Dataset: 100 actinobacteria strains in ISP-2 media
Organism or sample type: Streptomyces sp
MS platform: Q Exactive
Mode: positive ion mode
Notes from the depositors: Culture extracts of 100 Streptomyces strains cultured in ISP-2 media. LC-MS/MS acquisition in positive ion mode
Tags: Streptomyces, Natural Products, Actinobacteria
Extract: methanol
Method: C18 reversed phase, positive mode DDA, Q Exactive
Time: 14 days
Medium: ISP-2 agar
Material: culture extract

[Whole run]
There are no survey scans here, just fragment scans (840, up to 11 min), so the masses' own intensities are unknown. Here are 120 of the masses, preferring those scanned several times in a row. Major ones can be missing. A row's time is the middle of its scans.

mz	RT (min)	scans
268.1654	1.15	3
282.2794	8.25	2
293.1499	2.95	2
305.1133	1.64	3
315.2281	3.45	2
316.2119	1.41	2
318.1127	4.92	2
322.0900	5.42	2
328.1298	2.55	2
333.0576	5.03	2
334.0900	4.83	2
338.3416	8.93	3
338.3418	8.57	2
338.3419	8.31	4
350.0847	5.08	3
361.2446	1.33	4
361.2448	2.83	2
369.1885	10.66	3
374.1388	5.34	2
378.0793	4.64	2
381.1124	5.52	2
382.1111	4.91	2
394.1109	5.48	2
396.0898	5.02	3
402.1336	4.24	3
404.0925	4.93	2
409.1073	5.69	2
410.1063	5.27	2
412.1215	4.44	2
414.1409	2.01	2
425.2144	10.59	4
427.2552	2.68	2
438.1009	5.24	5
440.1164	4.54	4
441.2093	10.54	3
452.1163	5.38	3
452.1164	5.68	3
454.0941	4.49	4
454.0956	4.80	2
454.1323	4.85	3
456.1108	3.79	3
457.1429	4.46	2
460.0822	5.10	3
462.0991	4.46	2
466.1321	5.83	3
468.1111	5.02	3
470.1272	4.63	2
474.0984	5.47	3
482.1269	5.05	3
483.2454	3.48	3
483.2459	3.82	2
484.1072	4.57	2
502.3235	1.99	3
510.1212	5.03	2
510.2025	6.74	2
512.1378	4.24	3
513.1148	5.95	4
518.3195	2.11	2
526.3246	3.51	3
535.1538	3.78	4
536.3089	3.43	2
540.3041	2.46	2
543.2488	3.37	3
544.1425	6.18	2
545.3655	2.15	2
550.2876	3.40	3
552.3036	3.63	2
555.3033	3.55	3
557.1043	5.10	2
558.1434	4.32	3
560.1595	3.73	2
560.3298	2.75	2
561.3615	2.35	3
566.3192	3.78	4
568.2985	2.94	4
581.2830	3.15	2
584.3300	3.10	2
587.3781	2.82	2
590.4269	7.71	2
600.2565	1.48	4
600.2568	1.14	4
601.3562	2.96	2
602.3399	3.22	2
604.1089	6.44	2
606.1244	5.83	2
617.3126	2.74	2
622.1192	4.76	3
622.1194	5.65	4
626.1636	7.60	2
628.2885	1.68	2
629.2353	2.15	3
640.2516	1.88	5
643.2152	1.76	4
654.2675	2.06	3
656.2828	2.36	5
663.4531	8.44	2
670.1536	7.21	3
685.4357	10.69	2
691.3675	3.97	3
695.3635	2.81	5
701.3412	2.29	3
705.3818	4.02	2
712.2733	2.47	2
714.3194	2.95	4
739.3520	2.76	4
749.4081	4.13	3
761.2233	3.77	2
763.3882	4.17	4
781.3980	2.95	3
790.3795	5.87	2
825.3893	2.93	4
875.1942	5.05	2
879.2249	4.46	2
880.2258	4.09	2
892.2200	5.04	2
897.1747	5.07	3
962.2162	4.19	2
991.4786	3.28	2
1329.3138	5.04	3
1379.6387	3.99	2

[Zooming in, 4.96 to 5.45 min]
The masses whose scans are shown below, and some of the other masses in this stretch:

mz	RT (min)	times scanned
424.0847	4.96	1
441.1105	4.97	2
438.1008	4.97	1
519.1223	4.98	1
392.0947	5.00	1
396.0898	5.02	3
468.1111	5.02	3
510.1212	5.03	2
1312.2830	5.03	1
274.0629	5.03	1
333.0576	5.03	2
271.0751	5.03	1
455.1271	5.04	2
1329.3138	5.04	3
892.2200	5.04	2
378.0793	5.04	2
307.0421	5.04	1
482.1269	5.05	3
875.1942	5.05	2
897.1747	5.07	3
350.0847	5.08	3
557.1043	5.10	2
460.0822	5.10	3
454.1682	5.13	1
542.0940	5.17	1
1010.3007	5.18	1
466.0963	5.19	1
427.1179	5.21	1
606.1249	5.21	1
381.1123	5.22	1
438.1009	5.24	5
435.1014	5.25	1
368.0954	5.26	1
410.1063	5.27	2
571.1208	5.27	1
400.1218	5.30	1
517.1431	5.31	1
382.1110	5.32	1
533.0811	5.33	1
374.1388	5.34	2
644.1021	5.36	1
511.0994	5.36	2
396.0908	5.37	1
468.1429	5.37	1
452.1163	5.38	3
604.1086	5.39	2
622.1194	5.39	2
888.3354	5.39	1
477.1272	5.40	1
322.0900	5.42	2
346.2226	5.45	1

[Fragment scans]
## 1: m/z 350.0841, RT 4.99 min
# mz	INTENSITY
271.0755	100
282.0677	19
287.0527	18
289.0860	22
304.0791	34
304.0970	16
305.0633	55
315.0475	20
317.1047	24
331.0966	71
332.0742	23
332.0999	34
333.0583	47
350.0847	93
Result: Ion C20H16NO3S+, likely [M+H]+ of C20H15NO3S; structure open. Confidence 0.77.
Annotated peaks:
- 271.0755 = C19H11O2+ (loss of CH5NOS)
- 287.0527 = C19H11OS+ (loss of CH5NO2)
- 289.0860 = C19H13O3+ (loss of CH3NS)
- 304.0791 = C19H14NOS+ (loss of CH2O2)
- 304.0970 = C19H14NO3+ (loss of CH2S)
- 305.0633 = C19H13O2S+ (loss of CH3NO)
- 315.0475 = C20H11O2S+ (loss of H2O + NH3)
- 317.1047 = C20H15NO3+•
- 332.0742 = C20H14NO2S+ (loss of H2O)
- 333.0583 = C20H13O3S+ (loss of NH3)
- 350.0847 = C20H16NO3S+ precursor

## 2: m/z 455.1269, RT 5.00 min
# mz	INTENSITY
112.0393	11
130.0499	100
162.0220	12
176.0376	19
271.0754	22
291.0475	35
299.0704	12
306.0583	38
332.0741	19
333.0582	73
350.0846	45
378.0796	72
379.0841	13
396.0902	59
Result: Ion formula probably C23H23N2O6S+. Another ion of the same compound would help confirm this. Confidence 0.81.
Annotated peaks:
- 112.0393 = C5H6NO2+
- 130.0499 = C5H8NO3+
- 162.0220 = C5H8NO3S+
- 176.0376 = C6H10NO3S+
- 291.0475 = C18H11O2S+
- 306.0583 = C18H12NO2S+
- 332.0741 = C20H14NO2S+
- 333.0582 = C20H13O3S+
- 350.0846 = C20H16NO3S+
- 378.0796 = C21H16NO4S+ (loss of C2H7NO2)
- 396.0902 = C21H18NO5S+ (loss of C2H5NO)

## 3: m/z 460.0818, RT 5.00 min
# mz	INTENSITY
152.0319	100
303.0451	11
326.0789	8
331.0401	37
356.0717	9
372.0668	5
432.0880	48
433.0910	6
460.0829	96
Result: Ion formula probably C23H19NNaO6S+. Another ion of the same compound would help confirm this. Confidence 0.81.
Annotated peaks:
- 152.0319 = C5H7NNaO3+
- 326.0789 = C19H13NNaO3+
- 331.0401 = C18H12NaO3S+
- 356.0717 = C20H15NNaO2S+
- 372.0668 = C20H15NNaO3S+ (loss of C3H4O3)
- 432.0880 = C22H19NNaO5S+ (loss of CO)
- 460.0829 = C23H19NNaO6S+ precursor

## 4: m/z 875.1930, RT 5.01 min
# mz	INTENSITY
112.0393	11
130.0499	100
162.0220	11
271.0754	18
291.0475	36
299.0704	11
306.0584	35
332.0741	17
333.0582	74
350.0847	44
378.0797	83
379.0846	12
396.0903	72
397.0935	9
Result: By mass alone: 130.0499 C5H8NO3+, 112.0393 C5H6NO2+. No confident formula. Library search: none.

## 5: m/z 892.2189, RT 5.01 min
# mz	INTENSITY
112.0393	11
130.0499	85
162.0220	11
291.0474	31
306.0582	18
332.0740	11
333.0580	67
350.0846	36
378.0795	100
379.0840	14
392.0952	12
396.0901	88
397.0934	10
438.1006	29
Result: Ion formula probably C46H42N3O12S2+. Another ion of the same compound would help confirm this. Confidence 0.74.
Annotated peaks:
- 112.0393 = C5H6NO2+
- 130.0499 = C5H8NO3+
- 162.0220 = C5H8NO3S+

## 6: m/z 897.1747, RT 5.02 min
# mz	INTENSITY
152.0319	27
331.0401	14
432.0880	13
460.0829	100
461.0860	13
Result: Ion C46H38N2NaO12S2+, likely [2M+Na]+ of C23H19NO6S; structure open. Another ion of the same compound would help confirm this. Confidence 0.72.
Annotated peaks:
- 152.0319 = C5H7NNaO3+

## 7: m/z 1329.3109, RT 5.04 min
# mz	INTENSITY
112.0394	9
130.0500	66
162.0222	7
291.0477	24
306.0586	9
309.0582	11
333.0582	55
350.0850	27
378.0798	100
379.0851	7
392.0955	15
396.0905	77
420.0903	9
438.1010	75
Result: By mass alone: 130.0500 C5H8NO3+, 112.0394 C5H6NO2+. No confident formula. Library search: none.

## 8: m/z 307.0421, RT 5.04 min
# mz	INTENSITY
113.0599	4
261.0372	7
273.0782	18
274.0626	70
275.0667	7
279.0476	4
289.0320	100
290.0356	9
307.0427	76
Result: Mass differences fit H2O to 289.0320. Tentative formulas, best first: C18H11O3S+ 0.81. Assuming C18H11O3S+: fragment formulas: 279.0476 C17H11O2S+, 261.0372 C17H9OS+. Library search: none.

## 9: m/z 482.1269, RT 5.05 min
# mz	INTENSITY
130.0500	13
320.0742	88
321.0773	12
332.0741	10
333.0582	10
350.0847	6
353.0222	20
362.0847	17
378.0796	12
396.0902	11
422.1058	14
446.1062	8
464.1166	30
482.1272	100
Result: Formula C17H18F2N9O4P ([M+H]+), rings plus double bonds: 13. No structure assigned.
Annotated peaks:
- 464.1166 = C17H17F2N9O3P+ (loss of H2O)
- 482.1272 = C17H19F2N9O4P+ precursor

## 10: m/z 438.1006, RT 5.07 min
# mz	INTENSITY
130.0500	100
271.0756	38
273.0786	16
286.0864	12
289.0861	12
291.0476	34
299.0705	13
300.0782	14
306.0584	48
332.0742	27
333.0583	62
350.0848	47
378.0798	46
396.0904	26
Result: Ion C23H20NO6S+, likely [M+H]+ of C23H19NO6S; structure open. Confidence 0.82. Class: Carboxylic acids and derivatives.
Annotated peaks:
- 130.0500 = C5H8NO3+
- 271.0756 = C19H11O2+
- 286.0864 = C19H12NO2+
- 289.0861 = C19H13O3+
- 291.0476 = C18H11O2S+
- 299.0705 = C20H11O3+
- 300.0782 = C20H12O3+•
- 306.0584 = C18H12NO2S+
- 332.0742 = C20H14NO2S+
- 333.0583 = C20H13O3S+
- 350.0848 = C20H16NO3S+ (loss of C3H4O3)
- 378.0798 = C21H16NO4S+ (loss of C2H4O2)
- 396.0904 = C21H18NO5S+ (loss of C2H2O)

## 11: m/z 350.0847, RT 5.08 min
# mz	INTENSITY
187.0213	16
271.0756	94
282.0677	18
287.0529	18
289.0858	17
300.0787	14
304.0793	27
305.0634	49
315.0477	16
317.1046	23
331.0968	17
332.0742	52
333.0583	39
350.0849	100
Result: Ion formula probably C20H16NO3S+. Confidence 0.77.
Annotated peaks:
- 187.0213 = C11H7OS+
- 271.0756 = C19H11O2+ (loss of CH5NOS)
- 287.0529 = C19H11OS+ (loss of CH5NO2)
- 289.0858 = C19H13O3+ (loss of CH3NS)
- 300.0787 = C20H12O3+•
- 304.0793 = C19H14NOS+ (loss of CH2O2)
- 305.0634 = C19H13O2S+ (loss of CH3NO)
- 315.0477 = C20H11O2S+ (loss of H2O + NH3)
- 317.1046 = C20H15NO3+•
- 332.0742 = C20H14NO2S+ (loss of H2O)
- 333.0583 = C20H13O3S+ (loss of NH3)
- 350.0849 = C20H16NO3S+ precursor

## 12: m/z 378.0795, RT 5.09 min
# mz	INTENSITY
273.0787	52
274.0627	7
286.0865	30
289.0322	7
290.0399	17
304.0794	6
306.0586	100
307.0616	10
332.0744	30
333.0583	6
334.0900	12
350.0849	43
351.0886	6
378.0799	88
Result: Ion formula probably C21H16NO4S+. Another ion of the same compound would help confirm this. Confidence 0.74.
Annotated peaks:
- 273.0787 = C18H11NO2+•
- 286.0865 = C19H12NO2+ (loss of C2H4O2S)
- 290.0399 = C18H10O2S+•
- 304.0794 = C19H14NOS+ (loss of C2H2O3)
- 306.0586 = C18H12NO2S+ (loss of C3H4O2)
- 332.0744 = C20H14NO2S+ (loss of CH2O2)
- 333.0583 = C20H13O3S+ (loss of CH3NO)
- 334.0900 = C20H16NO2S+ (loss of CO2)
- 350.0849 = C20H16NO3S+ (loss of CO)
- 378.0799 = C21H16NO4S+ precursor

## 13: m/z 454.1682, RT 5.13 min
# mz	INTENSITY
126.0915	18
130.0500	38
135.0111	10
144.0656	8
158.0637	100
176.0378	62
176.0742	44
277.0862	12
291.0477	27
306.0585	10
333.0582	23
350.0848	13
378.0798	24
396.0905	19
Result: By mass alone: 144.0656 C6H10NO3+, 130.0500 C5H8NO3+, 126.0915 C7H12NO+. Tentative formulas, best first: C25H28NO5S+ 0.43. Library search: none.

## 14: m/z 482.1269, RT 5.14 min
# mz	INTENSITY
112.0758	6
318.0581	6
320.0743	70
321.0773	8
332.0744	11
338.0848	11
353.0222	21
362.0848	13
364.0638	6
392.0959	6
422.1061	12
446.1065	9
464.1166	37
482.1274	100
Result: Mass differences fit H2O to 464.1166, 2 H2O to 446.1065, C2H4O2 to 422.1061, C6H10O5 to 320.0743. Tentative formulas, best first: C19H25NNaO12+ 0.57; C25H24NO7S+ 0.42. If right, neutral C19H25NO12, [M+Na]+. Assuming C19H25NNaO12+: peaks explained: 464.1166 C19H23NNaO11+, 422.1061 C17H21NNaO10+, 392.0959 C16H19NNaO9+, 364.0638 C14H15NNaO9+, 362.0848 C15H17NNaO8+, 338.0848 C13H17NNaO8+, 332.0744 C14H15NNaO7+, 320.0743 C13H15NNaO7+, 318.0581 C13H13NNaO7+, 112.0758 C6H10NO+. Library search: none.

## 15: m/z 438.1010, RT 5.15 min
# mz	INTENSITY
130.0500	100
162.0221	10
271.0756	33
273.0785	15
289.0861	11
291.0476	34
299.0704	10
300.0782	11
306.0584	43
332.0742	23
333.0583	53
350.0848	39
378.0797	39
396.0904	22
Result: Ion C23H20NO6S+, likely [M+H]+ of C23H19NO6S; structure open. Confidence 0.82.
Annotated peaks:
- 130.0500 = C5H8NO3+
- 162.0221 = C5H8NO3S+
- 271.0756 = C19H11O2+
- 289.0861 = C19H13O3+
- 291.0476 = C18H11O2S+
- 299.0704 = C20H11O3+
- 300.0782 = C20H12O3+•
- 306.0584 = C18H12NO2S+
- 332.0742 = C20H14NO2S+
- 333.0583 = C20H13O3S+
- 350.0848 = C20H16NO3S+ (loss of C3H4O3)
- 378.0797 = C21H16NO4S+ (loss of C2H4O2)
- 396.0904 = C21H18NO5S+ (loss of C2H2O)

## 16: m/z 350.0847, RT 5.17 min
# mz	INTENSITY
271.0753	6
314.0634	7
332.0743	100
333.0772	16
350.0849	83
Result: Ion C20H16NO3S+, likely [M+H]+ of C20H15NO3S; structure open. A better scan would help confirm this. Confidence 0.71.
Annotated peaks:
- 271.0753 = C19H11O2+ (loss of CH5NOS)
- 314.0634 = C20H12NOS+ (loss of 2 H2O)
- 332.0743 = C20H14NO2S+ (loss of H2O)
- 350.0849 = C20H16NO3S+ precursor

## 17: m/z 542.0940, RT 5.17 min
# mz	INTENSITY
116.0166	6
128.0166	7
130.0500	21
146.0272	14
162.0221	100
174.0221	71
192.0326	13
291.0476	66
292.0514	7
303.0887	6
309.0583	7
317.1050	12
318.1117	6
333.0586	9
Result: By mass alone: 130.0500 C5H8NO3+. Tentative formulas, best first: C26H24NO8S2+ 0.15; C20H25NNaO13S+ 0.08. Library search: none.

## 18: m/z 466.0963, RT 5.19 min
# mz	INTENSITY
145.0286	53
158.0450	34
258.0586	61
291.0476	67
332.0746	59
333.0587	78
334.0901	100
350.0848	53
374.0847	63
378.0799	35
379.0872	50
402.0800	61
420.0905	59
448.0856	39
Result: Mass differences fit H2O to 448.0856, CH2O2 to 420.0905, CH2O2 + H2O to 402.0800. Tentative formulas, best first: C24H20NO7S+ 0.59. If right, neutral C24H19NO7S, [M+H]+. Assuming C24H20NO7S+: fragments: 448.0856 C24H18NO6S+, 420.0905 C23H18NO5S+, 402.0800 C23H16NO4S+, 378.0799 C21H16NO4S+, 374.0847 C22H16NO3S+, 350.0848 C20H16NO3S+, 334.0901 C20H16NO2S+, 333.0587 C20H13O3S+, 332.0746 C20H14NO2S+, 291.0476 C18H11O2S+, 258.0586 C14H12NO2S+, 158.0450 C6H8NO4+, 145.0286 C9H5O2+. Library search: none.

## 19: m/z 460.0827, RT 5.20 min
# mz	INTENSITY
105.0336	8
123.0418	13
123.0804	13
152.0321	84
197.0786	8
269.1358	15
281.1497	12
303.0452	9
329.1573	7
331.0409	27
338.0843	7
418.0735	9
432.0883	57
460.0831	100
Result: Appears at about the same time as scan 6, and together they fit one molecule, C23H19NO6S, as [2M+Na]+ there and [M+Na]+ here. The ion is then C23H19NNaO6S+.
Annotated peaks:
- 105.0336 = C7H5O+
- 123.0418 = C5H8NaO2+
- 123.0804 = C8H11O+
- 152.0321 = C5H7NNaO3+
- 331.0409 = C18H12NaO3S+
- 338.0843 = C19H16NO3S+
- 418.0735 = C21H17NNaO5S+ (loss of C2H2O)
- 432.0883 = C22H19NNaO5S+ (loss of CO)
- 460.0831 = C23H19NNaO6S+ precursor

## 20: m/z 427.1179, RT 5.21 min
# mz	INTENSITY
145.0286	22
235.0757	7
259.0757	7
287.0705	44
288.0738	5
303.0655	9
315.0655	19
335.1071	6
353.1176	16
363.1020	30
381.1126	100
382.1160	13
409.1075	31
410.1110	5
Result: Ion formula C26H19O6+; adduct and structure open. Confidence 0.97.
Annotated peaks:
- 145.0286 = C9H5O2+
- 235.0757 = C16H11O2+
- 259.0757 = C18H11O2+
- 287.0705 = C19H11O3+
- 303.0655 = C19H11O4+
- 315.0655 = C20H11O4+
- 335.1071 = C24H15O2+ (loss of C2H4O4)
- 353.1176 = C24H17O3+ (loss of C2H2O3)
- 363.1020 = C25H15O3+ (loss of CH2O2 + H2O)
- 381.1126 = C25H17O4+ (loss of CH2O2)
- 409.1075 = C26H17O5+ (loss of H2O)

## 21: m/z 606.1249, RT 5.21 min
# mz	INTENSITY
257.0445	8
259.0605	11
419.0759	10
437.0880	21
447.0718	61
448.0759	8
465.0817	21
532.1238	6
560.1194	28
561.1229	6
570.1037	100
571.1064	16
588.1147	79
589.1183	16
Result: Ion C30H24NO13+, likely [M+H]+ of C30H23NO13; structure open. Confidence 0.86.
Annotated peaks:
- 257.0445 = C14H9O5+
- 259.0605 = C14H11O5+
- 419.0759 = C23H15O8+
- 437.0880 = C23H17O9+
- 447.0718 = C24H15O9+
- 465.0817 = C24H17O10+
- 532.1238 = C28H22NO10+ (loss of C2H2O3)
- 560.1194 = C29H22NO11+ (loss of CH2O2)
- 570.1037 = C30H20NO11+ (loss of 2 H2O)
- 588.1147 = C30H22NO12+ (loss of H2O)

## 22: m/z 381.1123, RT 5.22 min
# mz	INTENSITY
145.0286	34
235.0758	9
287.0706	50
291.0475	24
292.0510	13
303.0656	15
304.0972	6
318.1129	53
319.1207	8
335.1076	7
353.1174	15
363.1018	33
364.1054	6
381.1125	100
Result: Ion C25H17O4+, likely [M+H]+ of C25H16O4; structure open. Confidence 0.95.
Annotated peaks:
- 145.0286 = C9H5O2+
- 235.0758 = C16H11O2+
- 287.0706 = C19H11O3+ (loss of C6H6O)
- 303.0656 = C19H11O4+ (loss of C6H6)
- 335.1076 = C24H15O2+ (loss of CH2O2)
- 353.1174 = C24H17O3+ (loss of CO)
- 363.1018 = C25H15O3+ (loss of H2O)
- 381.1125 = C25H17O4+ precursor

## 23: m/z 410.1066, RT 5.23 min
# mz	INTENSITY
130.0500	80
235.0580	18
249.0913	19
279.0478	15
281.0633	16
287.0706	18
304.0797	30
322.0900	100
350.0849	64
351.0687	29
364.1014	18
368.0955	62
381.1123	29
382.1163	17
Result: Mass differences fit C2H2O to 368.0955, CH2O2 to 364.1014, C2H4O2 to 350.0849, C5H7NO3 to 281.0633. By mass alone: 130.0500 C5H8NO3+. Tentative formulas, best first: C22H20NO5S+ 0.11. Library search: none.

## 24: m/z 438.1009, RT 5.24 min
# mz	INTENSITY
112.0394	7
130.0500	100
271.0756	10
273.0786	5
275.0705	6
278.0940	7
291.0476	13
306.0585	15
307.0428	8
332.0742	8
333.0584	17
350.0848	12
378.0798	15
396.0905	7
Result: Ion C23H20NO6S+, likely [M+H]+ of C23H19NO6S; structure open. Confidence 0.82.
Annotated peaks:
- 112.0394 = C5H6NO2+
- 130.0500 = C5H8NO3+
- 271.0756 = C19H11O2+
- 275.0705 = C18H11O3+
- 291.0476 = C18H11O2S+
- 306.0585 = C18H12NO2S+
- 307.0428 = C18H11O3S+
- 332.0742 = C20H14NO2S+
- 333.0584 = C20H13O3S+
- 350.0848 = C20H16NO3S+ (loss of C3H4O3)
- 378.0798 = C21H16NO4S+ (loss of C2H4O2)
- 396.0905 = C21H18NO5S+ (loss of C2H2O)

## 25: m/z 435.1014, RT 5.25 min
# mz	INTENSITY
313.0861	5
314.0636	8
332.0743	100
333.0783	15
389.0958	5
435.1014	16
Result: Ion C23H19N2O5S+, likely [M+H]+ of C23H18N2O5S; structure open. Confidence 0.73.
Annotated peaks:
- 314.0636 = C20H12NOS+
- 332.0743 = C20H14NO2S+
- 389.0958 = C22H17N2O3S+ (loss of CH2O2)
- 435.1014 = C23H19N2O5S+ precursor

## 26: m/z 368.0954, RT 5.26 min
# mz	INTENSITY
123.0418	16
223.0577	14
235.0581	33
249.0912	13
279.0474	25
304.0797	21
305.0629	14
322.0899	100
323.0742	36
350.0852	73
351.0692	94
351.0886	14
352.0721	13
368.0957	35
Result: Ion C20H18NO4S+, likely [M+H]+ of C20H17NO4S; structure open. Confidence 0.80.
Annotated peaks:
- 223.0577 = C15H11S+
- 235.0581 = C16H11S+
- 249.0912 = C17H13O2+
- 279.0474 = C17H11O2S+ (loss of C3H7NO2)
- 304.0797 = C19H14NOS+ (loss of CH2O2 + H2O)
- 305.0629 = C19H13O2S+ (loss of CH5NO2)
- 322.0899 = C19H16NO2S+ (loss of CH2O2)
- 323.0742 = C19H15O3S+ (loss of CH3NO)
- 350.0852 = C20H16NO3S+ (loss of H2O)
- 351.0692 = C20H15O4S+ (loss of NH3)
- 368.0957 = C20H18NO4S+ precursor

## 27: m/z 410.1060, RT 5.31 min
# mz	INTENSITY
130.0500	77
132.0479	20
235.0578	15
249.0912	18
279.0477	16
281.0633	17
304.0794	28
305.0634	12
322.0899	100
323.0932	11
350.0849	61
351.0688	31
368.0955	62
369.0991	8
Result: Mass differences fit C2H2O to 368.0955, C2H4O2 to 350.0849, C5H7NO3 to 281.0633. Tentative formulas, best first: C22H20NO5S+ 0.88. If right, neutral C22H19NO5S, [M+H]+. Assuming C22H20NO5S+: fragment formulas: 368.0955 C20H18NO4S+, 351.0688 C20H15O4S+, 350.0849 C20H16NO3S+, 322.0899 C19H16NO2S+, 305.0634 C19H13O2S+, 304.0794 C19H14NOS+, 281.0633 C17H13O2S+, 279.0477 C17H11O2S+, 249.0912 C17H13O2+, 235.0578 C16H11S+, 132.0479 C5H10NOS+, 130.0500 C5H8NO3+. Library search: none.

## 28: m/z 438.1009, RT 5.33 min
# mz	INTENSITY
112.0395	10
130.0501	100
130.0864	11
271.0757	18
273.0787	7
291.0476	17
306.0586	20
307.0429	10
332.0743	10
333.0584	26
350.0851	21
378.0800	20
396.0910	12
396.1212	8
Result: Ion C23H20NO6S+, likely [M+H]+ of C23H19NO6S; structure open. Confidence 0.82.
Annotated peaks:
- 112.0395 = C5H6NO2+
- 130.0501 = C5H8NO3+
- 271.0757 = C19H11O2+
- 291.0476 = C18H11O2S+
- 306.0586 = C18H12NO2S+
- 307.0429 = C18H11O3S+
- 332.0743 = C20H14NO2S+
- 333.0584 = C20H13O3S+
- 350.0851 = C20H16NO3S+ (loss of C3H4O3)
- 378.0800 = C21H16NO4S+ (loss of C2H4O2)
- 396.0910 = C21H18NO5S+ (loss of C2H2O)

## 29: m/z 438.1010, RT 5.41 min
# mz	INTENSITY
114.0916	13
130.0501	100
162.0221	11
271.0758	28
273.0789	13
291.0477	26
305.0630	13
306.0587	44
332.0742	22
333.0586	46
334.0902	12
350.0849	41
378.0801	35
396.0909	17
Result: Ion C23H20NO6S+, likely [M+H]+ of C23H19NO6S; structure open. Confidence 0.82.
Annotated peaks:
- 130.0501 = C5H8NO3+
- 162.0221 = C5H8NO3S+
- 271.0758 = C19H11O2+
- 291.0477 = C18H11O2S+
- 305.0630 = C19H13O2S+
- 306.0587 = C18H12NO2S+
- 332.0742 = C20H14NO2S+
- 333.0586 = C20H13O3S+
- 334.0902 = C20H16NO2S+
- 350.0849 = C20H16NO3S+ (loss of C3H4O3)
- 378.0801 = C21H16NO4S+ (loss of C2H4O2)
- 396.0909 = C21H18NO5S+ (loss of C2H2O)

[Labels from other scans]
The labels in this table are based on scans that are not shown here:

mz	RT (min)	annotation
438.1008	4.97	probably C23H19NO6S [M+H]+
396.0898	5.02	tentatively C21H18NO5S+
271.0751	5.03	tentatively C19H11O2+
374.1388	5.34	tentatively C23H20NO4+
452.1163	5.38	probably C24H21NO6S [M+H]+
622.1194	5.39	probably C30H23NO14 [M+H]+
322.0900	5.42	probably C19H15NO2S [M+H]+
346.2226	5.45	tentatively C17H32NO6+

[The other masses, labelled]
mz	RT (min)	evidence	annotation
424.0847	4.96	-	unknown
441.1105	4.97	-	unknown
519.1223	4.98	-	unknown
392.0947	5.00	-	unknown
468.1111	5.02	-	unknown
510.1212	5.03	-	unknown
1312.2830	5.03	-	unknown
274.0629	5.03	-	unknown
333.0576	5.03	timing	probably [M+H-NH3]+ of the molecule that gives 350.0847 (C20H15NO3S)
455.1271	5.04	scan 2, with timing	probably [M+NH4]+ of the molecule that gives 438.1008 (C23H19NO6S)
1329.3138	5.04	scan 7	unknown
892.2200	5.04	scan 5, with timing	probably [2M+NH4]+ of the molecule that gives 438.1008 (C23H19NO6S)
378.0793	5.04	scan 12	tentatively C21H16NO4S+
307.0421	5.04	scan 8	unknown
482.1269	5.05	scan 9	probably C17H18F2N9O4P [M+H]+
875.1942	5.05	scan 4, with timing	probably [2M+H]+ of the molecule that gives 438.1008 (C23H19NO6S)
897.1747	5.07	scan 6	probably C23H19NO6S [2M+Na]+
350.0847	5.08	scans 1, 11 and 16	probably C20H15NO3S [M+H]+
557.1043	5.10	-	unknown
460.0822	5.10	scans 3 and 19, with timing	probably [M+Na]+ of the molecule that gives 897.1747 (C23H19NO6S)
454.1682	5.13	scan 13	unknown
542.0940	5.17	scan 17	unknown
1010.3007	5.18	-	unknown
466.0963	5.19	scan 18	unknown
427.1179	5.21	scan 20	C26H19O6+
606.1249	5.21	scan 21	probably C30H23NO13 [M+H]+
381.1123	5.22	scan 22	probably C25H16O4 [M+H]+
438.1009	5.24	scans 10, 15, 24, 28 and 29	probably C23H19NO6S [M+H]+
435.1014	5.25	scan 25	probably C23H18N2O5S [M+H]+
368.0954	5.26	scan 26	probably C20H17NO4S [M+H]+
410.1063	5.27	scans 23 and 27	unknown
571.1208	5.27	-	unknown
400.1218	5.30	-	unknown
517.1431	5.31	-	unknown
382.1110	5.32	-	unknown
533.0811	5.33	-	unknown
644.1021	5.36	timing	probably [M+Na]+ of the molecule that gives 622.1194 (C30H23NO14)
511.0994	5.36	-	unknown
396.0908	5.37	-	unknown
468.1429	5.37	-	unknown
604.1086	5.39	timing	probably [M+H-H2O]+ of the molecule that gives 622.1194 (C30H23NO14)
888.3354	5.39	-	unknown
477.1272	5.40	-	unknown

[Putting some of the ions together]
- At 4.97 min, 4 masses probably come from one molecule, C23H19NO6S: 438.1008 [M+H]+, 455.1271 [M+NH4]+, 875.1942 [2M+H]+ and 892.2200 [2M+NH4]+.
- At 5.07 min, 2 masses probably come from one molecule, C23H19NO6S: 897.1747 [2M+Na]+ and 460.0822 [M+Na]+.
- At 5.08 min, 2 masses probably come from one molecule, C20H15NO3S: 350.0847 [M+H]+ and 333.0576 [M+H-NH3]+.
- At 5.39 min, 3 masses probably come from one molecule, C30H23NO14: 622.1194 [M+H]+, 644.1021 [M+Na]+ and 604.1086 [M+H-H2O]+.